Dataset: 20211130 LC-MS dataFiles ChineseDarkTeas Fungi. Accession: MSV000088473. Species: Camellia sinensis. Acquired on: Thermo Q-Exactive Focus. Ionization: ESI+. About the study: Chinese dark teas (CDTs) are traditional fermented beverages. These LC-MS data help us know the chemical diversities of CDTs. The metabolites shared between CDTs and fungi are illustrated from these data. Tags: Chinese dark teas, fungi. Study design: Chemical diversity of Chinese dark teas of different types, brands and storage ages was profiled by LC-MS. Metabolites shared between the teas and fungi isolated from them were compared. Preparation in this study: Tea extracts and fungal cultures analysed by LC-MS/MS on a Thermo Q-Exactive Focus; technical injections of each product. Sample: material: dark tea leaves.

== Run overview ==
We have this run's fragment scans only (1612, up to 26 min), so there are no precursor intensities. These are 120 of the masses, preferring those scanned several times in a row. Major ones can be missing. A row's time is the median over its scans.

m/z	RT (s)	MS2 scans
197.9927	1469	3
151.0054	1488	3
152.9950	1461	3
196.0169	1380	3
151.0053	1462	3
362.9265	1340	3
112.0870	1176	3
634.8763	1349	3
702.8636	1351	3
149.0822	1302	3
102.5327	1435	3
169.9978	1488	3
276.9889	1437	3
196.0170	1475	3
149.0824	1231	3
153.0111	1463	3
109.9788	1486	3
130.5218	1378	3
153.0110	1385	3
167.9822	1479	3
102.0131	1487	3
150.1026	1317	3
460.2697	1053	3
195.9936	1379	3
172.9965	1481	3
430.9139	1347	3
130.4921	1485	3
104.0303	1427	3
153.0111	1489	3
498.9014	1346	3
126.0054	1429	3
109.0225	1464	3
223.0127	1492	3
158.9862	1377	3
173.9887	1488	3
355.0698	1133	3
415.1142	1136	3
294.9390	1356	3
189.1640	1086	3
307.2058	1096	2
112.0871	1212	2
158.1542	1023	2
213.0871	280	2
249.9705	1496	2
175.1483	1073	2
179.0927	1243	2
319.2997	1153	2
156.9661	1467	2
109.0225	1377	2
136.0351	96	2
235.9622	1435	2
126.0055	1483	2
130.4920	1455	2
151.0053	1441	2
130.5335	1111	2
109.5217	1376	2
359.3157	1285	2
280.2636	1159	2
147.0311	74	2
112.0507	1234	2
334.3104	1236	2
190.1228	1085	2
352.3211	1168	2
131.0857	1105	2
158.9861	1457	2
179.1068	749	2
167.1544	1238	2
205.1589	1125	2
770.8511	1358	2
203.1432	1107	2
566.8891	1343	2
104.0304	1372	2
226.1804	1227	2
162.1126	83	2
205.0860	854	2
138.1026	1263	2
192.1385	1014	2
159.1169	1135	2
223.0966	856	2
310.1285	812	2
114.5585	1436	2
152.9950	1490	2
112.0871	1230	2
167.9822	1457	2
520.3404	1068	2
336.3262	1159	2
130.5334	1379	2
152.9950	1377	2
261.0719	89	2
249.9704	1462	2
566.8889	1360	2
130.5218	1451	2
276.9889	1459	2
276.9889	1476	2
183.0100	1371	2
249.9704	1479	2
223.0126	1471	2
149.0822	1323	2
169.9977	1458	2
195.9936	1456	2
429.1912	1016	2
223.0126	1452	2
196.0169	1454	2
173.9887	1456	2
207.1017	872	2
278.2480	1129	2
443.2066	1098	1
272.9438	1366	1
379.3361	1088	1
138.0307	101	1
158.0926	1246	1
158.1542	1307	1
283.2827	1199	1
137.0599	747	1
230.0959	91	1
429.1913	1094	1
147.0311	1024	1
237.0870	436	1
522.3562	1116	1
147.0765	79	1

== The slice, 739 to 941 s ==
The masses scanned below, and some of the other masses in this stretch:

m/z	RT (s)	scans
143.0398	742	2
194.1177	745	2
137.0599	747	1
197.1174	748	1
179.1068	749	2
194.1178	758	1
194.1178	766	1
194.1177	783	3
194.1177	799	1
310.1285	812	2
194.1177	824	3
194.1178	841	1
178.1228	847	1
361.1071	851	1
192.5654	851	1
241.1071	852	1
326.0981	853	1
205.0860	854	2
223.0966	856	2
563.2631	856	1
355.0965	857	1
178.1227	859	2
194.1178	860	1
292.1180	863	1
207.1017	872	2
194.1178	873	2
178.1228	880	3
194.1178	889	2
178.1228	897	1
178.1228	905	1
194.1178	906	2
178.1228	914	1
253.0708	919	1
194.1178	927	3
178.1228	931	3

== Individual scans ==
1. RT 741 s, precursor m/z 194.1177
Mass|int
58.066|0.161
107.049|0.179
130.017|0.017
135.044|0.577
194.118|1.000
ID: Neutral losses: C3H9N to 135.044. Assigned ions: 135.044 C8H7O2+, 107.049 C7H7O+. Ion C11H16NO2+, likely [M]+ of C11H16NO2; structure open. Estimated probability 0.88.
Chance of each structure for C11H16NO2 [M]+: (4-carboxyphenyl)methyl-trimethylazanium, C[N+](C)(C)Cc1ccc(C(=O)O)cc1 (0.53); (3-carboxyphenyl)methyl-trimethylazanium, C[N+](C)(C)Cc1cccc(C(=O)O)c1 (0.06); none of these (0.41)

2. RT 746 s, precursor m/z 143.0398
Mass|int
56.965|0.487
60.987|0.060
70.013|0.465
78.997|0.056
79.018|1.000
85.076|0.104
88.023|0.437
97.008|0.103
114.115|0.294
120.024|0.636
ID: No formula scored well. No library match.

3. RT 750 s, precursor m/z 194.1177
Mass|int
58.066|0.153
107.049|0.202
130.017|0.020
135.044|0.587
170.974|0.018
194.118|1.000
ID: Neutral losses: C3H9N to 135.044. Assigned product ions: 135.044 C8H7O2+, 107.049 C7H7O+. Ion C11H16NO2+, likely [M]+ of C11H16NO2; structure open. Estimated probability 0.88.
Chance of each structure for C11H16NO2 [M]+: (4-carboxyphenyl)methyl-trimethylazanium, C[N+](C)(C)Cc1ccc(C(=O)O)cc1 (0.52); (3-carboxyphenyl)methyl-trimethylazanium, C[N+](C)(C)Cc1cccc(C(=O)O)c1 (0.06); none of these (0.42)

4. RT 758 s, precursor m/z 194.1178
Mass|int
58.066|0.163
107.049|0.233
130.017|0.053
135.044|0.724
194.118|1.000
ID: Neutral losses: C3H9N to 135.044. Assigned ions: 135.044 C8H7O2+, 107.049 C7H7O+, 58.066 C3H8N+. Ion C11H16NO2+, likely [M]+ of C11H16NO2; structure open. Estimated probability 0.87.
Chance of each structure for C11H16NO2 [M]+: (4-carboxyphenyl)methyl-trimethylazanium, C[N+](C)(C)Cc1ccc(C(=O)O)cc1 (0.52); (3-carboxyphenyl)methyl-trimethylazanium, C[N+](C)(C)Cc1cccc(C(=O)O)c1 (0.06); none of these (0.42)

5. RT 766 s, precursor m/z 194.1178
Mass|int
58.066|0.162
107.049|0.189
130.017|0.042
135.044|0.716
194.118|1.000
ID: Neutral losses: C3H9N to 135.044. Assigned product ions: 135.044 C8H7O2+, 107.049 C7H7O+, 58.066 C3H8N+. Ion C11H16NO2+, likely [M]+ of C11H16NO2; structure open. Estimated probability 0.88.
Chance of each structure for C11H16NO2 [M]+: (4-carboxyphenyl)methyl-trimethylazanium, C[N+](C)(C)Cc1ccc(C(=O)O)cc1 (0.52); (3-carboxyphenyl)methyl-trimethylazanium, C[N+](C)(C)Cc1cccc(C(=O)O)c1 (0.06); none of these (0.42)

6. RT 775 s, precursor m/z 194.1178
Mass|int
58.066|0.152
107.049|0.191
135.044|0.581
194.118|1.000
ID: Neutral losses: C3H9N to 135.044. Ion C11H16NO2+, likely [M]+ of C11H16NO2; structure open. Estimated probability 0.88.
Chance of each structure for C11H16NO2 [M]+: (4-carboxyphenyl)methyl-trimethylazanium, C[N+](C)(C)Cc1ccc(C(=O)O)cc1 (0.52); (3-carboxyphenyl)methyl-trimethylazanium, C[N+](C)(C)Cc1cccc(C(=O)O)c1 (0.06); none of these (0.42)

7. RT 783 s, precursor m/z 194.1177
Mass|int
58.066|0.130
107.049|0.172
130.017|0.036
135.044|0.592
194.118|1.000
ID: Neutral losses: C3H9N to 135.044. Fragments: 135.044 C8H7O2+, 107.049 C7H7O+. Ion C11H16NO2+, likely [M]+ of C11H16NO2; structure open. Estimated probability 0.88.
Chance of each structure for C11H16NO2 [M]+: (4-carboxyphenyl)methyl-trimethylazanium, C[N+](C)(C)Cc1ccc(C(=O)O)cc1 (0.52); (3-carboxyphenyl)methyl-trimethylazanium, C[N+](C)(C)Cc1cccc(C(=O)O)c1 (0.06); none of these (0.42)

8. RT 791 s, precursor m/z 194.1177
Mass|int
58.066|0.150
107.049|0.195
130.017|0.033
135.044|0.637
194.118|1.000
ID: Neutral losses: C3H9N to 135.044. Assigned product ions: 135.044 C8H7O2+, 107.049 C7H7O+, 58.066 C3H8N+. Ion C11H16NO2+, likely [M]+ of C11H16NO2; structure open. Estimated probability 0.88.
Chance of each structure for C11H16NO2 [M]+: (4-carboxyphenyl)methyl-trimethylazanium, C[N+](C)(C)Cc1ccc(C(=O)O)cc1 (0.52); (3-carboxyphenyl)methyl-trimethylazanium, C[N+](C)(C)Cc1cccc(C(=O)O)c1 (0.06); none of these (0.42)

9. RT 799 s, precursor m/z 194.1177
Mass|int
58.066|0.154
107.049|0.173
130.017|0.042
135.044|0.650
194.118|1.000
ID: Neutral losses: C3H9N to 135.044. Fragments: 135.044 C8H7O2+, 107.049 C7H7O+, 58.066 C3H8N+. Ion C11H16NO2+, likely [M]+ of C11H16NO2; structure open. Estimated probability 0.88.
Chance of each structure for C11H16NO2 [M]+: (4-carboxyphenyl)methyl-trimethylazanium, C[N+](C)(C)Cc1ccc(C(=O)O)cc1 (0.52); (3-carboxyphenyl)methyl-trimethylazanium, C[N+](C)(C)Cc1cccc(C(=O)O)c1 (0.06); none of these (0.42)

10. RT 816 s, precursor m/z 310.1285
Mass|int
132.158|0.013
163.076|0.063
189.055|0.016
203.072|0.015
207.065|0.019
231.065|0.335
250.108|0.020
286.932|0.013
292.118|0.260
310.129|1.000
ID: Fragment formulas: 292.118 C15H18NO5+, 231.065 C13H11O4+. Ion C15H20NO6+, likely [M+H]+ of C15H19NO6; structure open. Estimated probability 0.91.

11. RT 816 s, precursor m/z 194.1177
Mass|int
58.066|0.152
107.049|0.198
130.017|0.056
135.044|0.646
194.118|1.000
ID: Neutral losses: C3H9N to 135.044. Assigned ions: 135.044 C8H7O2+, 107.049 C7H7O+, 58.066 C3H8N+. Ion C11H16NO2+, likely [M]+ of C11H16NO2; structure open. Estimated probability 0.87.
Chance of each structure for C11H16NO2 [M]+: (4-carboxyphenyl)methyl-trimethylazanium, C[N+](C)(C)Cc1ccc(C(=O)O)cc1 (0.52); (3-carboxyphenyl)methyl-trimethylazanium, C[N+](C)(C)Cc1cccc(C(=O)O)c1 (0.06); none of these (0.42)

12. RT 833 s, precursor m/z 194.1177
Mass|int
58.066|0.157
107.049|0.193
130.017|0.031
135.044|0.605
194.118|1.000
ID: Neutral losses: C3H9N to 135.044. Fragments: 135.044 C8H7O2+, 107.049 C7H7O+. Ion C11H16NO2+, likely [M]+ of C11H16NO2; structure open. Estimated probability 0.88.
Chance of each structure for C11H16NO2 [M]+: (4-carboxyphenyl)methyl-trimethylazanium, C[N+](C)(C)Cc1ccc(C(=O)O)cc1 (0.52); (3-carboxyphenyl)methyl-trimethylazanium, C[N+](C)(C)Cc1cccc(C(=O)O)c1 (0.06); none of these (0.42)

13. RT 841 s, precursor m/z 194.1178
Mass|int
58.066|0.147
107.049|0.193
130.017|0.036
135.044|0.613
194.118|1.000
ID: Neutral losses: C3H9N to 135.044. Fragment formulas: 135.044 C8H7O2+, 107.049 C7H7O+. Ion C11H16NO2+, likely [M]+ of C11H16NO2; structure open. Estimated probability 0.87.
Chance of each structure for C11H16NO2 [M]+: (4-carboxyphenyl)methyl-trimethylazanium, C[N+](C)(C)Cc1ccc(C(=O)O)cc1 (0.52); (3-carboxyphenyl)methyl-trimethylazanium, C[N+](C)(C)Cc1cccc(C(=O)O)c1 (0.06); none of these (0.42)

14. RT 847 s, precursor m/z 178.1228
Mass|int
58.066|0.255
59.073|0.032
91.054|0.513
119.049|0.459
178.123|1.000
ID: Peaks explained: 119.049 C8H7O+, 91.054 C7H7+, 58.066 C3H8N+. Composition C11H16NO+; not identified further. Estimated probability 1.00.
Chance of each structure for C11H16NO [M]+: (3-formylphenyl)methyl-trimethylazanium, C[N+](C)(C)Cc1cccc(C=O)c1 (0.34); (2-formylphenyl)methyl-trimethylazanium, C[N+](C)(C)Cc1ccccc1C=O (0.27); trimethyl(phenacyl)azanium, C[N+](C)(C)CC(=O)c1ccccc1 (0.16); (4-formylphenyl)methyl-trimethylazanium, C[N+](C)(C)Cc1ccc(C=O)cc1 (0.04); none of these (0.19)

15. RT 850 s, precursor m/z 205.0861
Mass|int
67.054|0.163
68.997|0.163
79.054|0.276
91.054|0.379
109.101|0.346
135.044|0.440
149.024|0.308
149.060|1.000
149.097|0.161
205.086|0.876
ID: Assigned product ions: 149.060 C9H9O2+, 149.024 C8H5O3+, 135.044 C8H7O2+, 91.054 C7H7+. Composition C12H13O3+; not identified further. Estimated probability 0.98.

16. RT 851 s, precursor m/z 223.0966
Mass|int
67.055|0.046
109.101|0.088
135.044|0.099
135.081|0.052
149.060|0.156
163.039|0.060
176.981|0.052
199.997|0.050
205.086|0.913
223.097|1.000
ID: Assigned product ions: 205.086 C12H13O3+, 149.060 C9H9O2+, 135.044 C8H7O2+, 109.101 C8H13+. Composition C12H15O4+; not identified further. Estimated probability 0.99.

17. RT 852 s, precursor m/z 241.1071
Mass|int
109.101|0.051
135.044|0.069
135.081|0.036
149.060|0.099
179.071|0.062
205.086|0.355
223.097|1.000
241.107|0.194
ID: Assigned product ions: 223.097 C12H15O4+, 205.086 C12H13O3+, 149.060 C9H9O2+, 135.044 C8H7O2+. Ion C12H17O5+, likely [M+H]+ of C12H16O5; structure open. Estimated probability 1.00.
Chance of each structure for C12H16O5 [M+H]+: CMPF, CCCc1oc(CCC(=O)O)c(C(=O)O)c1C (0.10); phenol A acid, Cc1c(C(C)C(C)O)cc(O)c(C(=O)O)c1O (0.09); 2,5-dipropylfuran-3,4-dicarboxylic acid, CCCc1oc(CCC)c(C(=O)O)c1C(=O)O (0.06); none of these (0.75)

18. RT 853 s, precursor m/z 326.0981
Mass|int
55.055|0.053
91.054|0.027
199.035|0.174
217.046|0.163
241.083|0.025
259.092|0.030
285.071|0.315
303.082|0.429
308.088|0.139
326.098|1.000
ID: Neutral losses: H2O to 308.088. By mass alone: 91.054 C7H7+, 55.055 C4H7+. No formula scored well. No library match.

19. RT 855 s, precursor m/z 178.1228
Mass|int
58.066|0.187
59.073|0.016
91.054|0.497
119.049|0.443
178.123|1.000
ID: Composition C11H16NO+; not identified further. Estimated probability 1.00.
Chance of each structure for C11H16NO [M]+: (3-formylphenyl)methyl-trimethylazanium, C[N+](C)(C)Cc1cccc(C=O)c1 (0.34); (2-formylphenyl)methyl-trimethylazanium, C[N+](C)(C)Cc1ccccc1C=O (0.27); trimethyl(phenacyl)azanium, C[N+](C)(C)CC(=O)c1ccccc1 (0.16); (4-formylphenyl)methyl-trimethylazanium, C[N+](C)(C)Cc1ccc(C=O)cc1 (0.04); none of these (0.19)

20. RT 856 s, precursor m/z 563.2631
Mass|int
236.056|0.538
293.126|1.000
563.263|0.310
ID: Best ion formula, uncertain: C32H36N4NaO4+. Estimated probability 0.52.

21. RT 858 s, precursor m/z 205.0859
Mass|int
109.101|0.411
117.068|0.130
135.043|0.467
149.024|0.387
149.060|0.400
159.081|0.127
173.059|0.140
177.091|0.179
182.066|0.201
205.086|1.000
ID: Appears at about the same time as scan 17, and together they fit one molecule, C12H16O5, as [M+H]+ there and [M+H-2H2O]+ here. The ion is then C12H13O3+.

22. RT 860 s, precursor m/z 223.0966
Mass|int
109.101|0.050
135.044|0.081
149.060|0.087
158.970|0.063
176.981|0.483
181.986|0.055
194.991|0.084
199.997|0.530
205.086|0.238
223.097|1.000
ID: Comes out with scan 17, and together they fit one molecule, C12H16O5, as [M+H]+ there and [M+H-H2O]+ here. That would make the ion C12H15O4+.

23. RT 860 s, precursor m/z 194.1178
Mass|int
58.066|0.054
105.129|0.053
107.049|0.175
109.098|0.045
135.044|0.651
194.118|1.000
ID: Peaks explained: 135.044 C8H7O2+, 107.049 C7H7O+, 58.066 C3H8N+. Composition C11H16NO2+; not identified further. Estimated probability 1.00.

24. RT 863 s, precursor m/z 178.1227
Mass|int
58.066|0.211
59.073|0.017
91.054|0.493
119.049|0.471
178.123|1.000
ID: Assigned product ions: 119.049 C8H7O+, 91.054 C7H7+, 58.066 C3H8N+. Composition C11H16NO+; not identified further. Estimated probability 1.00.
Chance of each structure for C11H16NO [M]+: (3-formylphenyl)methyl-trimethylazanium, C[N+](C)(C)Cc1cccc(C=O)c1 (0.34); (2-formylphenyl)methyl-trimethylazanium, C[N+](C)(C)Cc1ccccc1C=O (0.27); trimethyl(phenacyl)azanium, C[N+](C)(C)CC(=O)c1ccccc1 (0.16); (4-formylphenyl)methyl-trimethylazanium, C[N+](C)(C)Cc1ccc(C=O)cc1 (0.04); none of these (0.19)

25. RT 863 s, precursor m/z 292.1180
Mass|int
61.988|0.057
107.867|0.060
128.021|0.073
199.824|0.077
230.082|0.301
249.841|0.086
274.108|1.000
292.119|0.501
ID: Neutral losses: H2O to 274.108. Peaks explained: 274.108 C15H16NO4+, 230.082 C13H12NO3+. Best ion formula, uncertain: C15H18NO5+. Estimated probability 0.82.

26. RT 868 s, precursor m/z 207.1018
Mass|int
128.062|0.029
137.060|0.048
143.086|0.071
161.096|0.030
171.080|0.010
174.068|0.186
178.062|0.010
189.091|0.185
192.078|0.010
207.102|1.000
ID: Peaks explained: 189.091 C12H13O2+, 161.096 C11H13O+, 143.086 C11H11+, 137.060 C8H9O2+. Ion C12H15O3+, likely [M+H]+ of C12H14O3; structure open. Estimated probability 0.97.
Chance of each structure for C12H14O3 [M+H]+: 7,8-dihydroxy-4,5-dimethyl-3,4-dihydro-2H-naphthalen-1-one, Cc1cc(O)c(O)c2c1C(C)CCC2=O (0.24); none of these (0.76)

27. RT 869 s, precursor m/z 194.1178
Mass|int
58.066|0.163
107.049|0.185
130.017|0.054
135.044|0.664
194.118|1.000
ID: Neutral losses: C3H9N to 135.044. Assigned product ions: 135.044 C8H7O2+, 107.049 C7H7O+, 58.066 C3H8N+. Ion C11H16NO2+, likely [M]+ of C11H16NO2; structure open. Estimated probability 0.87.
Chance of each structure for C11H16NO2 [M]+: (4-carboxyphenyl)methyl-trimethylazanium, C[N+](C)(C)Cc1ccc(C(=O)O)cc1 (0.52); (3-carboxyphenyl)methyl-trimethylazanium, C[N+](C)(C)Cc1cccc(C(=O)O)c1 (0.06); none of these (0.42)

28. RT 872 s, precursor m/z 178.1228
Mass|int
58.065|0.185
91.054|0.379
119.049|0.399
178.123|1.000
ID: Assigned product ions: 119.049 C8H7O+, 91.054 C7H7+, 58.065 C3H8N+. Composition C11H16NO+; not identified further. Estimated probability 1.00. Likely class: Benzene and substituted derivatives.
Chance of each structure for C11H16NO [M]+: (3-formylphenyl)methyl-trimethylazanium, C[N+](C)(C)Cc1cccc(C=O)c1 (0.34); (2-formylphenyl)methyl-trimethylazanium, C[N+](C)(C)Cc1ccccc1C=O (0.27); trimethyl(phenacyl)azanium, C[N+](C)(C)CC(=O)c1ccccc1 (0.16); (4-formylphenyl)methyl-trimethylazanium, C[N+](C)(C)Cc1ccc(C=O)cc1 (0.04); none of these (0.19)

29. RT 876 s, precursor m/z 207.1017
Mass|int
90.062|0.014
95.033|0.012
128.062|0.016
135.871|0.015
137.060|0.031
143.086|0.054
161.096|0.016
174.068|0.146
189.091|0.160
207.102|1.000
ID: Fragment formulas: 189.091 C12H13O2+, 161.096 C11H13O+, 143.086 C11H11+, 137.060 C8H9O2+. Ion C12H15O3+, likely [M+H]+ of C12H14O3; structure open. Estimated probability 0.95.
Chance of each structure for C12H14O3 [M+H]+: 7,8-dihydroxy-4,5-dimethyl-3,4-dihydro-2H-naphthalen-1-one, Cc1cc(O)c(O)c2c1C(C)CCC2=O (0.24); none of these (0.76)

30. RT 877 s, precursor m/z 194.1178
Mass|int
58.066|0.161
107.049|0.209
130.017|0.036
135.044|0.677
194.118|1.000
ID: Neutral losses: C3H9N to 135.044. Fragment formulas: 135.044 C8H7O2+, 107.049 C7H7O+, 58.066 C3H8N+. Ion C11H16NO2+, likely [M]+ of C11H16NO2; structure open. Estimated probability 0.88.
Chance of each structure for C11H16NO2 [M]+: (4-carboxyphenyl)methyl-trimethylazanium, C[N+](C)(C)Cc1ccc(C(=O)O)cc1 (0.52); (3-carboxyphenyl)methyl-trimethylazanium, C[N+](C)(C)Cc1cccc(C(=O)O)c1 (0.06); none of these (0.42)

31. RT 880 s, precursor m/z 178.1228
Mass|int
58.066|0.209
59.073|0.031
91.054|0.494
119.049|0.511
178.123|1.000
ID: Peaks explained: 119.049 C8H7O+, 91.054 C7H7+, 58.066 C3H8N+. Composition C11H16NO+; not identified further. Estimated probability 1.00. Likely class: Benzene and substituted derivatives.
Chance of each structure for C11H16NO [M]+: (3-formylphenyl)methyl-trimethylazanium, C[N+](C)(C)Cc1cccc(C=O)c1 (0.34); (2-formylphenyl)methyl-trimethylazanium, C[N+](C)(C)Cc1ccccc1C=O (0.27); trimethyl(phenacyl)azanium, C[N+](C)(C)CC(=O)c1ccccc1 (0.16); (4-formylphenyl)methyl-trimethylazanium, C[N+](C)(C)Cc1ccc(C=O)cc1 (0.04); none of these (0.19)

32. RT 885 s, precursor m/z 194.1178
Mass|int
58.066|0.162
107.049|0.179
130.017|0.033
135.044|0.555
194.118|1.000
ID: Fragments: 135.044 C8H7O2+, 107.049 C7H7O+, 58.066 C3H8N+. Ion C11H16NO2+, likely [M]+ of C11H16NO2; structure open. Estimated probability 0.87.
Chance of each structure for C11H16NO2 [M]+: (4-carboxyphenyl)methyl-trimethylazanium, C[N+](C)(C)Cc1ccc(C(=O)O)cc1 (0.52); (3-carboxyphenyl)methyl-trimethylazanium, C[N+](C)(C)Cc1cccc(C(=O)O)c1 (0.06); none of these (0.42)

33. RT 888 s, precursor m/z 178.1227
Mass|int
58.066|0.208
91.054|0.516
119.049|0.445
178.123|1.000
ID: Fragments: 119.049 C8H7O+, 91.054 C7H7+, 58.066 C3H8N+. Composition C11H16NO+; not identified further. Estimated probability 1.00.
Chance of each structure for C11H16NO [M]+: (3-formylphenyl)methyl-trimethylazanium, C[N+](C)(C)Cc1cccc(C=O)c1 (0.34); (2-formylphenyl)methyl-trimethylazanium, C[N+](C)(C)Cc1ccccc1C=O (0.27); trimethyl(phenacyl)azanium, C[N+](C)(C)CC(=O)c1ccccc1 (0.16); (4-formylphenyl)methyl-trimethylazanium, C[N+](C)(C)Cc1ccc(C=O)cc1 (0.04); none of these (0.19)

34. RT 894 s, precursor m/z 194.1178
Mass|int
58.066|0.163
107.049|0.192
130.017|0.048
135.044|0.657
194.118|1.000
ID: Neutral losses: C3H9N to 135.044. Assigned ions: 135.044 C8H7O2+, 107.049 C7H7O+, 58.066 C3H8N+. Ion C11H16NO2+, likely [M]+ of C11H16NO2; structure open. Estimated probability 0.88.
Chance of each structure for C11H16NO2 [M]+: (4-carboxyphenyl)methyl-trimethylazanium, C[N+](C)(C)Cc1ccc(C(=O)O)cc1 (0.52); (3-carboxyphenyl)methyl-trimethylazanium, C[N+](C)(C)Cc1cccc(C(=O)O)c1 (0.06); none of these (0.42)

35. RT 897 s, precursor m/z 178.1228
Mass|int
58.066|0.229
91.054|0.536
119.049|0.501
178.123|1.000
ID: Assigned product ions: 119.049 C8H7O+, 91.054 C7H7+, 58.066 C3H8N+. Composition C11H16NO+; not identified further. Estimated probability 1.00. Likely class: Benzene and substituted derivatives.
Chance of each structure for C11H16NO [M]+: (3-formylphenyl)methyl-trimethylazanium, C[N+](C)(C)Cc1cccc(C=O)c1 (0.34); (2-formylphenyl)methyl-trimethylazanium, C[N+](C)(C)Cc1ccccc1C=O (0.27); trimethyl(phenacyl)azanium, C[N+](C)(C)CC(=O)c1ccccc1 (0.16); (4-formylphenyl)methyl-trimethylazanium, C[N+](C)(C)Cc1ccc(C=O)cc1 (0.04); none of these (0.19)

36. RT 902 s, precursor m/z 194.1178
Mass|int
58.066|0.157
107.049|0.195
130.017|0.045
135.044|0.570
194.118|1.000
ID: Neutral losses: C3H9N to 135.044. Peaks explained: 135.044 C8H7O2+, 107.049 C7H7O+, 58.066 C3H8N+. Ion C11H16NO2+, likely [M]+ of C11H16NO2; structure open. Estimated probability 0.87.
Chance of each structure for C11H16NO2 [M]+: (4-carboxyphenyl)methyl-trimethylazanium, C[N+](C)(C)Cc1ccc(C(=O)O)cc1 (0.52); (3-carboxyphenyl)methyl-trimethylazanium, C[N+](C)(C)Cc1cccc(C(=O)O)c1 (0.06); none of these (0.42)

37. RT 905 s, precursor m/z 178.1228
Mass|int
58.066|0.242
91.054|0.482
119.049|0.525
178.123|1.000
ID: Assigned product ions: 119.049 C8H7O+, 91.054 C7H7+. Composition C11H16NO+; not identified further. Estimated probability 1.00. Likely class: Benzene and substituted derivatives.
Chance of each structure for C11H16NO [M]+: (3-formylphenyl)methyl-trimethylazanium, C[N+](C)(C)Cc1cccc(C=O)c1 (0.34); (2-formylphenyl)methyl-trimethylazanium, C[N+](C)(C)Cc1ccccc1C=O (0.27); trimethyl(phenacyl)azanium, C[N+](C)(C)CC(=O)c1ccccc1 (0.16); (4-formylphenyl)methyl-trimethylazanium, C[N+](C)(C)Cc1ccc(C=O)cc1 (0.04); none of these (0.19)

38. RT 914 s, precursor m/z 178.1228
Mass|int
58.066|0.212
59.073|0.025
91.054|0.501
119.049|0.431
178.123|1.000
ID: Fragment formulas: 119.049 C8H7O+, 91.054 C7H7+, 58.066 C3H8N+. Composition C11H16NO+; not identified further. Estimated probability 1.00.
Chance of each structure for C11H16NO [M]+: (3-formylphenyl)methyl-trimethylazanium, C[N+](C)(C)Cc1cccc(C=O)c1 (0.34); (2-formylphenyl)methyl-trimethylazanium, C[N+](C)(C)Cc1ccccc1C=O (0.27); trimethyl(phenacyl)azanium, C[N+](C)(C)CC(=O)c1ccccc1 (0.16); (4-formylphenyl)methyl-trimethylazanium, C[N+](C)(C)Cc1ccc(C=O)cc1 (0.04); none of these (0.19)

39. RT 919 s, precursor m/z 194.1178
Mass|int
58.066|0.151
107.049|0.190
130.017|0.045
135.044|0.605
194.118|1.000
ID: Neutral losses: C3H9N to 135.044. Assigned ions: 135.044 C8H7O2+, 107.049 C7H7O+, 58.066 C3H8N+. Ion C11H16NO2+, likely [M]+ of C11H16NO2; structure open. Estimated probability 0.87.
Chance of each structure for C11H16NO2 [M]+: (4-carboxyphenyl)methyl-trimethylazanium, C[N+](C)(C)Cc1ccc(C(=O)O)cc1 (0.52); (3-carboxyphenyl)methyl-trimethylazanium, C[N+](C)(C)Cc1cccc(C(=O)O)c1 (0.06); none of these (0.42)

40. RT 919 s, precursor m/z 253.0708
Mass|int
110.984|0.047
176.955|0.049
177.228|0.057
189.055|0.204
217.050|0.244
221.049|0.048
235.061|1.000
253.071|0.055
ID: Peaks explained: 235.061 C12H11O5+, 217.050 C12H9O4+. Ion C12H13O6+, likely [M+H]+ of C12H12O6; structure open. Estimated probability 0.96.

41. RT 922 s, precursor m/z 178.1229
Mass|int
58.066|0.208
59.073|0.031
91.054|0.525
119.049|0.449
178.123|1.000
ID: Fragments: 119.049 C8H7O+, 91.054 C7H7+. Composition C11H16NO+; not identified further. Estimated probability 1.00.
Chance of each structure for C11H16NO [M]+: (3-formylphenyl)methyl-trimethylazanium, C[N+](C)(C)Cc1cccc(C=O)c1 (0.34); (2-formylphenyl)methyl-trimethylazanium, C[N+](C)(C)Cc1ccccc1C=O (0.27); trimethyl(phenacyl)azanium, C[N+](C)(C)CC(=O)c1ccccc1 (0.16); (4-formylphenyl)methyl-trimethylazanium, C[N+](C)(C)Cc1ccc(C=O)cc1 (0.04); none of these (0.19)

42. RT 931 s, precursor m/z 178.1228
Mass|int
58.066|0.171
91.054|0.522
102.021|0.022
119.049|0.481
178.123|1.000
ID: Fragments: 119.049 C8H7O+, 91.054 C7H7+, 58.066 C3H8N+. Composition C11H16NO+; not identified further. Estimated probability 1.00.
Chance of each structure for C11H16NO [M]+: (3-formylphenyl)methyl-trimethylazanium, C[N+](C)(C)Cc1cccc(C=O)c1 (0.34); (2-formylphenyl)methyl-trimethylazanium, C[N+](C)(C)Cc1ccccc1C=O (0.27); trimethyl(phenacyl)azanium, C[N+](C)(C)CC(=O)c1ccccc1 (0.16); (4-formylphenyl)methyl-trimethylazanium, C[N+](C)(C)Cc1ccc(C=O)cc1 (0.04); none of these (0.19)

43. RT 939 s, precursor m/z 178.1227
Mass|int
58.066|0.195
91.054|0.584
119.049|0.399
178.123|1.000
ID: Assigned ions: 119.049 C8H7O+, 91.054 C7H7+. Ion C11H16NO+, likely [M+H]+ of C11H15NO; structure open. Estimated probability 0.96.

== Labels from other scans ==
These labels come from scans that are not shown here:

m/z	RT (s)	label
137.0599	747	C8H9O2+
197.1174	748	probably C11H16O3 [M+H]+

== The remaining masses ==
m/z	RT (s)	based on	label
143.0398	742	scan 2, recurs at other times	not assigned (perhaps background, or a peak's tail)
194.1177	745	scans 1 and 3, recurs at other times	probably C11H16NO2 [M]+ (perhaps background, or a peak's tail)
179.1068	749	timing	probably [M+H-H2O]+ of the molecule that gives 197.1174 (C11H16O3)
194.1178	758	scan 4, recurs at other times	probably C11H16NO2 [M]+ (perhaps background, or a peak's tail)
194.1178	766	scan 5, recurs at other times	probably C11H16NO2 [M]+ (perhaps background, or a peak's tail)
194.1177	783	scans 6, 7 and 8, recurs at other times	probably C11H16NO2 [M]+ (perhaps background, or a peak's tail)
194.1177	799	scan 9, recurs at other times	probably C11H16NO2 [M]+ (perhaps background, or a peak's tail)
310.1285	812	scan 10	probably C15H19NO6 [M+H]+
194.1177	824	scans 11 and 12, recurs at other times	probably C11H16NO2 [M]+ (perhaps background, or a peak's tail)
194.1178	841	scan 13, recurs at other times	probably C11H16NO2 [M]+ (perhaps background, or a peak's tail)
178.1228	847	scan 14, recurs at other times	C11H16NO+ (perhaps background, or a peak's tail)
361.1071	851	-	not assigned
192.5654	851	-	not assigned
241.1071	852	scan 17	probably C12H16O5 [M+H]+
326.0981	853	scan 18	not assigned
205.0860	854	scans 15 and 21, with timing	probably [M+H-2H2O]+ of the molecule that gives 241.1071 (C12H16O5)
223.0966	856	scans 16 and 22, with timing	probably [M+H-H2O]+ of the molecule that gives 241.1071 (C12H16O5)
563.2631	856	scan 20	tentatively C32H36N4NaO4+
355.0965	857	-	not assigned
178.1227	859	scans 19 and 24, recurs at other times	C11H16NO+ (perhaps background, or a peak's tail)
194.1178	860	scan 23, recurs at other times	C11H16NO2+ (perhaps background, or a peak's tail)
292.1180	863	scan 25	tentatively C15H18NO5+
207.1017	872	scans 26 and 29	probably C12H14O3 [M+H]+
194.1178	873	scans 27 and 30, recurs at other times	probably C11H16NO2 [M]+ (perhaps background, or a peak's tail)
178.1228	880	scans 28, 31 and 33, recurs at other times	C11H16NO+ (perhaps background, or a peak's tail)
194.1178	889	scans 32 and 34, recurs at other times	probably C11H16NO2 [M]+ (perhaps background, or a peak's tail)
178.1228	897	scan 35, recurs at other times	C11H16NO+ (perhaps background, or a peak's tail)
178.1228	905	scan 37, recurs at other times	C11H16NO+ (perhaps background, or a peak's tail)
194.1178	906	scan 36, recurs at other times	probably C11H16NO2 [M]+ (perhaps background, or a peak's tail)
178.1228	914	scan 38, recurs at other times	C11H16NO+ (perhaps background, or a peak's tail)
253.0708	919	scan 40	probably C12H12O6 [M+H]+
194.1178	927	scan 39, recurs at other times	probably C11H16NO2 [M]+ (perhaps background, or a peak's tail)
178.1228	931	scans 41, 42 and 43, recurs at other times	probably C11H15NO [M+H]+ (perhaps background, or a peak's tail)

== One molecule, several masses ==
- At 748 s, 2 masses probably come from one molecule, C11H16O3: 197.1174 [M+H]+ and 179.1068 [M+H-H2O]+.
- At 852 s, 3 masses probably come from one molecule, C12H16O5: 241.1071 [M+H]+, 223.0966 [M+H-H2O]+ and 205.0860 [M+H-2H2O]+.